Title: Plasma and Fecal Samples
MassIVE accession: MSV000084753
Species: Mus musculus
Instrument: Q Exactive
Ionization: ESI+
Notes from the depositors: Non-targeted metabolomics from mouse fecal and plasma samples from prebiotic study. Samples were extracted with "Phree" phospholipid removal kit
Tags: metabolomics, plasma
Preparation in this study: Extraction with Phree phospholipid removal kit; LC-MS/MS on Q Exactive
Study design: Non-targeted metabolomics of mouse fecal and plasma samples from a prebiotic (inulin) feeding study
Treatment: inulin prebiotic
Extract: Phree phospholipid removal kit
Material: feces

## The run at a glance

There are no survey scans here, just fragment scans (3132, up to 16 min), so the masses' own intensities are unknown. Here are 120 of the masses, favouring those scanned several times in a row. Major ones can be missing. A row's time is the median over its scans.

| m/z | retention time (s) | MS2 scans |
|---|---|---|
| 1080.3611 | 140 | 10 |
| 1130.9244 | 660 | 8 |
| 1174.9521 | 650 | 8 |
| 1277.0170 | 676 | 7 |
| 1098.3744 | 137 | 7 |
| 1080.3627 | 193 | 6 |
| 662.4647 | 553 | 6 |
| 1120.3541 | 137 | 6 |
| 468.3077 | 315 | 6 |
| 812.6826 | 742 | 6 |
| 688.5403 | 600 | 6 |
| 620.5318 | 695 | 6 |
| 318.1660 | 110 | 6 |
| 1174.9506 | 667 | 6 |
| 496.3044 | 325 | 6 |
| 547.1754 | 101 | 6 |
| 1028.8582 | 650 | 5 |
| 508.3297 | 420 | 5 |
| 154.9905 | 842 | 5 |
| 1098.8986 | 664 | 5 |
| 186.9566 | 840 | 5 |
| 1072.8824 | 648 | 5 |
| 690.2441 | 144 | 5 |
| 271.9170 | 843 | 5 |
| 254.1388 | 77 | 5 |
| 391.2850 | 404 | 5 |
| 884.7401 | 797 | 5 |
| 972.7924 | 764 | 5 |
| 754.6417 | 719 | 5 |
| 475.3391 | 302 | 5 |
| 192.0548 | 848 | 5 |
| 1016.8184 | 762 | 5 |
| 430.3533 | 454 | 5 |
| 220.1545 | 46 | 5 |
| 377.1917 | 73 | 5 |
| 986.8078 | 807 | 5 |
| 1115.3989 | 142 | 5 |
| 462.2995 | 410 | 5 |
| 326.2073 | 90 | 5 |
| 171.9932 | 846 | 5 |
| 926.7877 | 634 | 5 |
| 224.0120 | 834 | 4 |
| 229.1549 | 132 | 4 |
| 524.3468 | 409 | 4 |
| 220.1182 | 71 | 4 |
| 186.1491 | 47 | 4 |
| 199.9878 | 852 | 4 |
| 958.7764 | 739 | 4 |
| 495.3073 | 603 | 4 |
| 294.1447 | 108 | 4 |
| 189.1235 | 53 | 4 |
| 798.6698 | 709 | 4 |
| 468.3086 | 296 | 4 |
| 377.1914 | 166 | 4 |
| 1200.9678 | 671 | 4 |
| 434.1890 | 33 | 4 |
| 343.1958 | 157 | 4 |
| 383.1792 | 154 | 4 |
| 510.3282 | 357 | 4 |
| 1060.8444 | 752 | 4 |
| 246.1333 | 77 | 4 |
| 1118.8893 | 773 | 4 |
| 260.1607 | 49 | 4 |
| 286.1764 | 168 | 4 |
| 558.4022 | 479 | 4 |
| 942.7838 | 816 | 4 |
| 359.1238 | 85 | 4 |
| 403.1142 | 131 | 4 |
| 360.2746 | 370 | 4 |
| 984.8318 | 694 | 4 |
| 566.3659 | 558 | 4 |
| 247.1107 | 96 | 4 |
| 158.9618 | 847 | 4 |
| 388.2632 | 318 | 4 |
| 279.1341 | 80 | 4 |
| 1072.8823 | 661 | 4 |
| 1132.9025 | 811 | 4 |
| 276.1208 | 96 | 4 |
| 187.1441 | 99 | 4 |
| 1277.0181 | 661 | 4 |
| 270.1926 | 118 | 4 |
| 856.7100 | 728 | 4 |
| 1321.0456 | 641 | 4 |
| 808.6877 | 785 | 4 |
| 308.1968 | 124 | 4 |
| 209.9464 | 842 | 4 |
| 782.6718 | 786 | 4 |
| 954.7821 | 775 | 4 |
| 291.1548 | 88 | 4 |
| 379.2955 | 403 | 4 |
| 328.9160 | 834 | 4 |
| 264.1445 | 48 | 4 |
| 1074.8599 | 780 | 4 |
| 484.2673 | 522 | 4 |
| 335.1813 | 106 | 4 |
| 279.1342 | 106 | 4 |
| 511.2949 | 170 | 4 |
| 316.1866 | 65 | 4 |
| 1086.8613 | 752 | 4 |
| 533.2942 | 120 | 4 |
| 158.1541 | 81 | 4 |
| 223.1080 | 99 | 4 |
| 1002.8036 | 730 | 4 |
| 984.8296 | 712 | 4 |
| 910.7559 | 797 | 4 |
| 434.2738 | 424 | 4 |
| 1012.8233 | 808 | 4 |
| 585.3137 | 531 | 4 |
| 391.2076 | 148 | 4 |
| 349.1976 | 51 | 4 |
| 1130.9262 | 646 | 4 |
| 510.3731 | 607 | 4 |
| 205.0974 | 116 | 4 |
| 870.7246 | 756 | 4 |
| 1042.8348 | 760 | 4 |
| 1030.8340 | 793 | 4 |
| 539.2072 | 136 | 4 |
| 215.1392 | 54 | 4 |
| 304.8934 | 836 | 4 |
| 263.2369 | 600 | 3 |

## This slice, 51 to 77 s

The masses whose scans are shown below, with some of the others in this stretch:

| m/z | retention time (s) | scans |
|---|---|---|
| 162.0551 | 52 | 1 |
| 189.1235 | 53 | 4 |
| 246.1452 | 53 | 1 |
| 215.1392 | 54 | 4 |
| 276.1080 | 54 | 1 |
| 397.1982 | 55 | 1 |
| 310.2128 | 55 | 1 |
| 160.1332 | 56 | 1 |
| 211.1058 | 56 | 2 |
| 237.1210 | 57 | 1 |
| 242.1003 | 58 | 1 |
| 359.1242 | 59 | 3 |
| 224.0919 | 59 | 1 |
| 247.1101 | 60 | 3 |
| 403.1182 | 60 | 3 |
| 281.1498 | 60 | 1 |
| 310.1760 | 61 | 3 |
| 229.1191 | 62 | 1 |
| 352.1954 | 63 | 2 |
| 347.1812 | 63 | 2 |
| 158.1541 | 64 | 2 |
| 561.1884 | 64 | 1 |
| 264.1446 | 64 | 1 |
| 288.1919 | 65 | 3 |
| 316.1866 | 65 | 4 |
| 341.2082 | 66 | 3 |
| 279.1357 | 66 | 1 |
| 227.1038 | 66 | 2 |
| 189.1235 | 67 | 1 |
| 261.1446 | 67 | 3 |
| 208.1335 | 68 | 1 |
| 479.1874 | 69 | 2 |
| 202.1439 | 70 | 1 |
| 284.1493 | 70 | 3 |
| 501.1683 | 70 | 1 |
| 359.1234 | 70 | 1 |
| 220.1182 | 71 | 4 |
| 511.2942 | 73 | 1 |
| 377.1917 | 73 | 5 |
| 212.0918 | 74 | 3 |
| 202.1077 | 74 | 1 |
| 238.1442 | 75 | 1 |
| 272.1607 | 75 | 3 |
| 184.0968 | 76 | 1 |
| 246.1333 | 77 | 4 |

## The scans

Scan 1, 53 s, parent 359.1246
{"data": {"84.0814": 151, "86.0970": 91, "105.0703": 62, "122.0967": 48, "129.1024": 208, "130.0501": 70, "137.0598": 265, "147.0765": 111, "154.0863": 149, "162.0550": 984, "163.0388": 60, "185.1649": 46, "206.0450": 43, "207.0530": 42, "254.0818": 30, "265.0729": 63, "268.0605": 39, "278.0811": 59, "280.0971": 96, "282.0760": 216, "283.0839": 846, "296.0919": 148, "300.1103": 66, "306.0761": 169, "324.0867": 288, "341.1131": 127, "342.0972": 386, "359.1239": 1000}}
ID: Fragments: 342.0972 C18H16NO6+, 324.0867 C18H14NO5+, 162.0550 C9H8NO2+, 137.0598 C8H9O2+. Ion formula probably C18H19N2O6+. Confidence 0.78.

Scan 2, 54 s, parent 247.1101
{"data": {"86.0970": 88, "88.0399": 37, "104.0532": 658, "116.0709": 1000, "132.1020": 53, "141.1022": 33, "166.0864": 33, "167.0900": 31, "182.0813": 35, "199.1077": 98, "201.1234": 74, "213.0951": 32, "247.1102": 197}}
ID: Tentatively Methionylproline, CSCCC(N)C(=O)N1CCCC1C(=O)O or a related isomer (C10H18N2O3S, [M+H]+). Confidence 0.70. Likely class: Carboxylic acids and derivatives.

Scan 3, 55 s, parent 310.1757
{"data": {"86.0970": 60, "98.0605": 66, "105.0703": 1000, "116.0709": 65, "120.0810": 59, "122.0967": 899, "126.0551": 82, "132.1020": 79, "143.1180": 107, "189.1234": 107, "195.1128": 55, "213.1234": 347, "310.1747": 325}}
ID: Tentatively Pro-Pro-Pro, O=C(O)C1CCCN1C(=O)C1CCCN1C(=O)C1CCCN1 or a related isomer (C15H23N3O4, [M+H]+). Confidence 0.64.

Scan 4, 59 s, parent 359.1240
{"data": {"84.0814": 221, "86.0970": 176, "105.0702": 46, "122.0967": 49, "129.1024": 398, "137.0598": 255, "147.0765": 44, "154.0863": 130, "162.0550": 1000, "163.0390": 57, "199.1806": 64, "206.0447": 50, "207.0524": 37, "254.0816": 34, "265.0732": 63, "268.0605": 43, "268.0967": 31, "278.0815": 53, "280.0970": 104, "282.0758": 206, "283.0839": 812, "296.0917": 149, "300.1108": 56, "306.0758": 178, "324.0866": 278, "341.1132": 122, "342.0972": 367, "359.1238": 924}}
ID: Fragments: 342.0972 C18H16NO6+, 324.0866 C18H14NO5+, 162.0550 C9H8NO2+, 137.0598 C8H9O2+, 129.1024 C6H13N2O+, 84.0814 C5H10N+. Ion formula probably C18H19N2O6+. Confidence 0.78.

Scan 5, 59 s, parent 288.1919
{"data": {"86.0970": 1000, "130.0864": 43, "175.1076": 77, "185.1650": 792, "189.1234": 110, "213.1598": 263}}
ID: C13H26N3O4+; most likely C13H25N3O4 as [M+H]+. No structure assigned. Confidence 1.00. Likely class: Polypeptides.

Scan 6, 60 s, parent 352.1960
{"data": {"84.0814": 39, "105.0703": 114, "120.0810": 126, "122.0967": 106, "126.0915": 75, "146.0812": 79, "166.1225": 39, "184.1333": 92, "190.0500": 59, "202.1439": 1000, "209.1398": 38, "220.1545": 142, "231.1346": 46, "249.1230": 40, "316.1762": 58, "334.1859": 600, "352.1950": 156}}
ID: Fragments: 334.1859 C15H28NO7+, 220.1545 C10H22NO4+, 202.1439 C10H20NO3+, 120.0810 C8H10N+. C15H30NO8+; most likely C15H29NO8 as [M+H]+. No structure assigned. Confidence 0.94.

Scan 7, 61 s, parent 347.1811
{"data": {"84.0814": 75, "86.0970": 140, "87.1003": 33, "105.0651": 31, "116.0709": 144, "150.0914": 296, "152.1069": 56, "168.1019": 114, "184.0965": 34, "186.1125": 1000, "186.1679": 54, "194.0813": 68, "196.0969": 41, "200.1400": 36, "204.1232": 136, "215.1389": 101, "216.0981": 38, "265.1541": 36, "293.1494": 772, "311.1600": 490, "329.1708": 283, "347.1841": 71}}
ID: Fragment formulas: 311.1600 C15H23N2O5+, 293.1494 C15H21N2O4+, 186.1125 C9H16NO3+, 150.0914 C9H12NO+. C15H27N2O7+; most likely C15H26N2O7 as [M+H]+. No structure assigned. Confidence 0.75. Likely class: Carboxylic acids and derivatives.

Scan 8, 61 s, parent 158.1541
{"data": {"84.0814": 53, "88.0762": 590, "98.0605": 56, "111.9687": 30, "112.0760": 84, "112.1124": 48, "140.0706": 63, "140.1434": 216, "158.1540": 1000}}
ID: C9H20NO+; most likely C9H19NO as [M+H]+. No structure assigned. Confidence 0.94.
Candidates for C9H19NO [M+H]+, with the chance of each:
10% N-pentylbutanamide, CCCCCNC(=O)CCC
90% something else

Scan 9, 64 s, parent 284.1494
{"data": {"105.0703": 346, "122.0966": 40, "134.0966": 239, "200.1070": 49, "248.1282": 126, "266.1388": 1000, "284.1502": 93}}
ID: Assigned product ions: 266.1388 C14H20NO4+, 248.1282 C14H18NO3+, 134.0966 C9H12N+, 122.0966 C8H12N+, 105.0703 C8H9+. Level 3: related to the [M+H]+ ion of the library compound, OCC(O)C(O)C(O)C(CO)NCCc1ccccc1, with -H2 (-2.0157 Da). 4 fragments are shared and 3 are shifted. So [M+H]+ of C14H21NO5. Likely change: two fewer hydrogens (one more ring or double bond). The scaffold is a hypothesis.

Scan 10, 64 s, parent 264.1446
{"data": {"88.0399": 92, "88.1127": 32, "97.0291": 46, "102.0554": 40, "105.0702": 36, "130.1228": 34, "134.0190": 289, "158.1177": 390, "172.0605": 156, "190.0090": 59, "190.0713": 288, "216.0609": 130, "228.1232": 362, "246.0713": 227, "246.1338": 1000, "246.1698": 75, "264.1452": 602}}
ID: C11H22NO6+; most likely C11H21NO6 as [M+H]+. No structure assigned. Confidence 0.78.
Candidates for C11H21NO6 [M+H]+, with the chance of each:
51% 3,4,5,6-tetrahydroxy-N-(3-methylbutyl)oxane-2-carboxamide, CC(C)CCNC(=O)C1OC(O)C(O)C(O)C1O
3% 3,4,5,6-tetrahydroxy-N-pentyloxane-2-carboxamide, CCCCCNC(=O)C1OC(O)C(O)C(O)C1O
46% something else

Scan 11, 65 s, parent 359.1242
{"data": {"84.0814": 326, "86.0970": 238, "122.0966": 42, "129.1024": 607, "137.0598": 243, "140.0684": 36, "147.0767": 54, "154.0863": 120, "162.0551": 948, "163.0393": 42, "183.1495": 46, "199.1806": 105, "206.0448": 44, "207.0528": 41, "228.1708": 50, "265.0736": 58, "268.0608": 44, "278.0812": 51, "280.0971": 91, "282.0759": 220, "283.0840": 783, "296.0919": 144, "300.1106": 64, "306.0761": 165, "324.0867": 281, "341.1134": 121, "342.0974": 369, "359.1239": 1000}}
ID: Assigned product ions: 342.0974 C18H16NO6+, 324.0867 C18H14NO5+, 162.0551 C9H8NO2+, 137.0598 C8H9O2+, 129.1024 C6H13N2O+, 84.0814 C5H10N+. Ion formula probably C18H19N2O6+. Confidence 0.78.

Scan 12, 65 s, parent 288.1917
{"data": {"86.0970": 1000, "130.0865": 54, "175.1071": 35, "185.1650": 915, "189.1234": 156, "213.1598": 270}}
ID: C13H26N3O4+; most likely C13H25N3O4 as [M+H]+. No structure assigned. Confidence 1.00. Likely class: Polypeptides.

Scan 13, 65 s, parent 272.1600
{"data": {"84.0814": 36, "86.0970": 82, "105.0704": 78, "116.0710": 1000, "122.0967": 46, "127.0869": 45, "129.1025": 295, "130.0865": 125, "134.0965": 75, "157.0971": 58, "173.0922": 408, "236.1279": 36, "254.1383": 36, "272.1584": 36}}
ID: Assigned product ions: 173.0922 C7H13N2O3+, 130.0865 C6H12NO2+, 129.1025 C6H13N2O+, 116.0710 C5H10NO2+, 105.0704 C8H9+, 86.0970 C5H12N+. Ion formula probably C12H22N3O4+. Confidence 0.79.

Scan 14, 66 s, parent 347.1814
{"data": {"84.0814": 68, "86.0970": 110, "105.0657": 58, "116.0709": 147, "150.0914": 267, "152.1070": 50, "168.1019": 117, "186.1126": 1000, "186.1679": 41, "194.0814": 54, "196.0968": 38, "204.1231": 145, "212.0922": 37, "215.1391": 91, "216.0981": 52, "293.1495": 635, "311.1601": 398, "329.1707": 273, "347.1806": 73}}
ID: C15H27N2O7+; most likely C15H26N2O7 as [M+H]+. No structure assigned. Confidence 0.75. Likely class: Carboxylic acids and derivatives.

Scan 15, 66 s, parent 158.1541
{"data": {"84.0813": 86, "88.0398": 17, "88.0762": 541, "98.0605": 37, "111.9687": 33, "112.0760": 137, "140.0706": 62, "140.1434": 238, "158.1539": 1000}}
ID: C9H19NO, [M+H]+, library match (level 2). SMILES CCCCCNC(=O)CCC

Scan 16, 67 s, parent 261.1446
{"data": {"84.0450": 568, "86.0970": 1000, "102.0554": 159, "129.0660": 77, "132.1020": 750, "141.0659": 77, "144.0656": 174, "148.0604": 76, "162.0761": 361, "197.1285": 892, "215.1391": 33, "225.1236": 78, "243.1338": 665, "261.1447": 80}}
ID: Assigned ions: 197.1285 C10H17N2O2+, 86.0970 C5H12N+. C11H21N2O5+; most likely C11H20N2O5 as [M+H]+. No structure assigned. Confidence 0.95.
Candidates for C11H20N2O5 [M+H]+, with the chance of each:
43% glutamylisoleucine, CCC(C)C(NC(=O)C(N)CCC(=O)O)C(=O)O
3% Glu-Leu, CC(C)CC(NC(=O)C(N)CCC(=O)O)C(=O)O
3% gamma-Glu-Ile, CCC(C)C(NC(=O)CCC(N)C(=O)O)C(=O)O
51% something else

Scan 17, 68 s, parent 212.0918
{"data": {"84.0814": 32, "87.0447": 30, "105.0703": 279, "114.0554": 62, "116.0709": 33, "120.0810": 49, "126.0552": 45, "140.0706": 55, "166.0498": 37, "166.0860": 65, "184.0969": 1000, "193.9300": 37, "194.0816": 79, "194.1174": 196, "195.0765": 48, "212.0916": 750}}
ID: C10H14NO4+; most likely C10H13NO4 as [M+H]+. No structure assigned. Confidence 0.73.

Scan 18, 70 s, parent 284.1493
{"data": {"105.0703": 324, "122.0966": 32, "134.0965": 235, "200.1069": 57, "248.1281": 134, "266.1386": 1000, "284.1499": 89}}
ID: Peaks explained: 266.1386 C14H20NO4+, 134.0965 C9H12N+, 105.0703 C8H9+. Level 3: related to the [M+H]+ ion of a known compound, OCC(O)C(O)C(O)C(CO)NCCc1ccccc1, with -H2 (-2.0157 Da). 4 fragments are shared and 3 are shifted. That gives C14H21NO5 ([M+H]+). Probably two fewer hydrogens (one more ring or double bond); the site is not known. The scaffold is a hypothesis.

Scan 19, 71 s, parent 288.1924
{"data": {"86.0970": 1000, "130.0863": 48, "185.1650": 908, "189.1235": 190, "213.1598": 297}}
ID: C13H26N3O4+; most likely C13H25N3O4 as [M+H]+. No structure assigned. Confidence 1.00. Likely class: Polypeptides.

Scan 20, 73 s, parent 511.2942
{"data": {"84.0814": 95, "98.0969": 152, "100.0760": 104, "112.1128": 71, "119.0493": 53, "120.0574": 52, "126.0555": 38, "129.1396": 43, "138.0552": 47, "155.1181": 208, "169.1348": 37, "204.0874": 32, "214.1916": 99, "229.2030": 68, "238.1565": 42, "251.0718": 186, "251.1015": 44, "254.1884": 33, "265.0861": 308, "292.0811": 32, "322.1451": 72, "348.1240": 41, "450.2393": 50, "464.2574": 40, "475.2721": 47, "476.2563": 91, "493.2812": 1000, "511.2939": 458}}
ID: C28H39N4O5+; most likely C28H38N4O5 as [M+H]+. No structure assigned. Confidence 0.95.

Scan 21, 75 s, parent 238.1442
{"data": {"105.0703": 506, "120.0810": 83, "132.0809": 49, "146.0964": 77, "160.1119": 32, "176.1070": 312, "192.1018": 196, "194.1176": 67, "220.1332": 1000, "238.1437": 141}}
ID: Level 3: related to the [M+H]+ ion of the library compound, OCC(O)CNCC(O)c1ccccc1, with +C2H2 (+26.0157 Da). (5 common, 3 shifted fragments) Ion C13H20NO3+, neutral C13H19NO3. Most simply C2H2 more (two carbons and a double bond), position undetermined. The formula is firmer than the structure.

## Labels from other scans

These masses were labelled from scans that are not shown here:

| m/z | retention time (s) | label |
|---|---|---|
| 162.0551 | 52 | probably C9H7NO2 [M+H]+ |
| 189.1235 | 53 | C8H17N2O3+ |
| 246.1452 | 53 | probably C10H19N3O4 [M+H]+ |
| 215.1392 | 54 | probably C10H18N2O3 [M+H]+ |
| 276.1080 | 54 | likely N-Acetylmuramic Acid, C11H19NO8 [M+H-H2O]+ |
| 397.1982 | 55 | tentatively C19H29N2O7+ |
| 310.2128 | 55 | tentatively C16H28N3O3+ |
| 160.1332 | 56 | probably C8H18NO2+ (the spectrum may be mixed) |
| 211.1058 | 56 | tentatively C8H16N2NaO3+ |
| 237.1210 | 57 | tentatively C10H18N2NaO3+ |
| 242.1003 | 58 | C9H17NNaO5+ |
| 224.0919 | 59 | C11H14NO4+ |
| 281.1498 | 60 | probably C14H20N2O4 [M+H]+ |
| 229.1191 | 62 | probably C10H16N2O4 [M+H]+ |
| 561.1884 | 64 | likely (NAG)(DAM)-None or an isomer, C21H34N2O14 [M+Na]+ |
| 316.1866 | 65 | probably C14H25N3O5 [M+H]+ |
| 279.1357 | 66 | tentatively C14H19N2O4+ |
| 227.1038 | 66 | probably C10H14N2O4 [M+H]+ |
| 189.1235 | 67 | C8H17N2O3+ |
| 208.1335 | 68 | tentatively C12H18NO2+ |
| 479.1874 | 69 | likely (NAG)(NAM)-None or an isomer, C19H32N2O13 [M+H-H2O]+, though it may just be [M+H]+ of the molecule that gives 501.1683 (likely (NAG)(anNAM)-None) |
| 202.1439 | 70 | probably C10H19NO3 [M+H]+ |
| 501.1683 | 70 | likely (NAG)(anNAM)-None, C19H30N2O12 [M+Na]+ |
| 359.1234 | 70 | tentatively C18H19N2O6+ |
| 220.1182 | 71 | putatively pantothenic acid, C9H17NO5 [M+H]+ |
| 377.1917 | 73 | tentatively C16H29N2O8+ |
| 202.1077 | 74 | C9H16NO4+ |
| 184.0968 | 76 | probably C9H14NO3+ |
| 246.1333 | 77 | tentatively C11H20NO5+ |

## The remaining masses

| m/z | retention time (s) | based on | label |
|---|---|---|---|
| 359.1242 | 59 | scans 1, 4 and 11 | tentatively C18H19N2O6+ |
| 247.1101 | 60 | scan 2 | tentatively Methionylproline or an isomer, C10H18N2O3S [M+H]+ |
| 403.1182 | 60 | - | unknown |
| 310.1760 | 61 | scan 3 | tentatively Pro-Pro-Pro or an isomer, C15H23N3O4 [M+H]+ |
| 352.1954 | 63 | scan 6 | probably C15H29NO8 [M+H]+ |
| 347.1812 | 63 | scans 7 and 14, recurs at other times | probably C15H26N2O7 [M+H]+ (perhaps background, or a peak's tail) |
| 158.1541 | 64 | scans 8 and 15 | putatively CCCCCNC(=O)CCC, C9H19NO [M+H]+ |
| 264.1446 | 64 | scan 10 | probably C11H21NO6 [M+H]+ |
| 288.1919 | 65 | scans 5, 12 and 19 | probably C13H25N3O4 [M+H]+ |
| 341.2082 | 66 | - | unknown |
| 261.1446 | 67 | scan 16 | probably C11H20N2O5 [M+H]+ |
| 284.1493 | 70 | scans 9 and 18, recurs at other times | probably C14H21NO5 [M+H]+ (perhaps background, or a peak's tail) |
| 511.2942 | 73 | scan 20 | probably C28H38N4O5 [M+H]+ |
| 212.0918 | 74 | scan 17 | probably C10H13NO4 [M+H]+ |
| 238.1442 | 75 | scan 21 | probably C13H19NO3 [M+H]+ |
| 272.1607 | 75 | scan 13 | tentatively C12H22N3O4+ |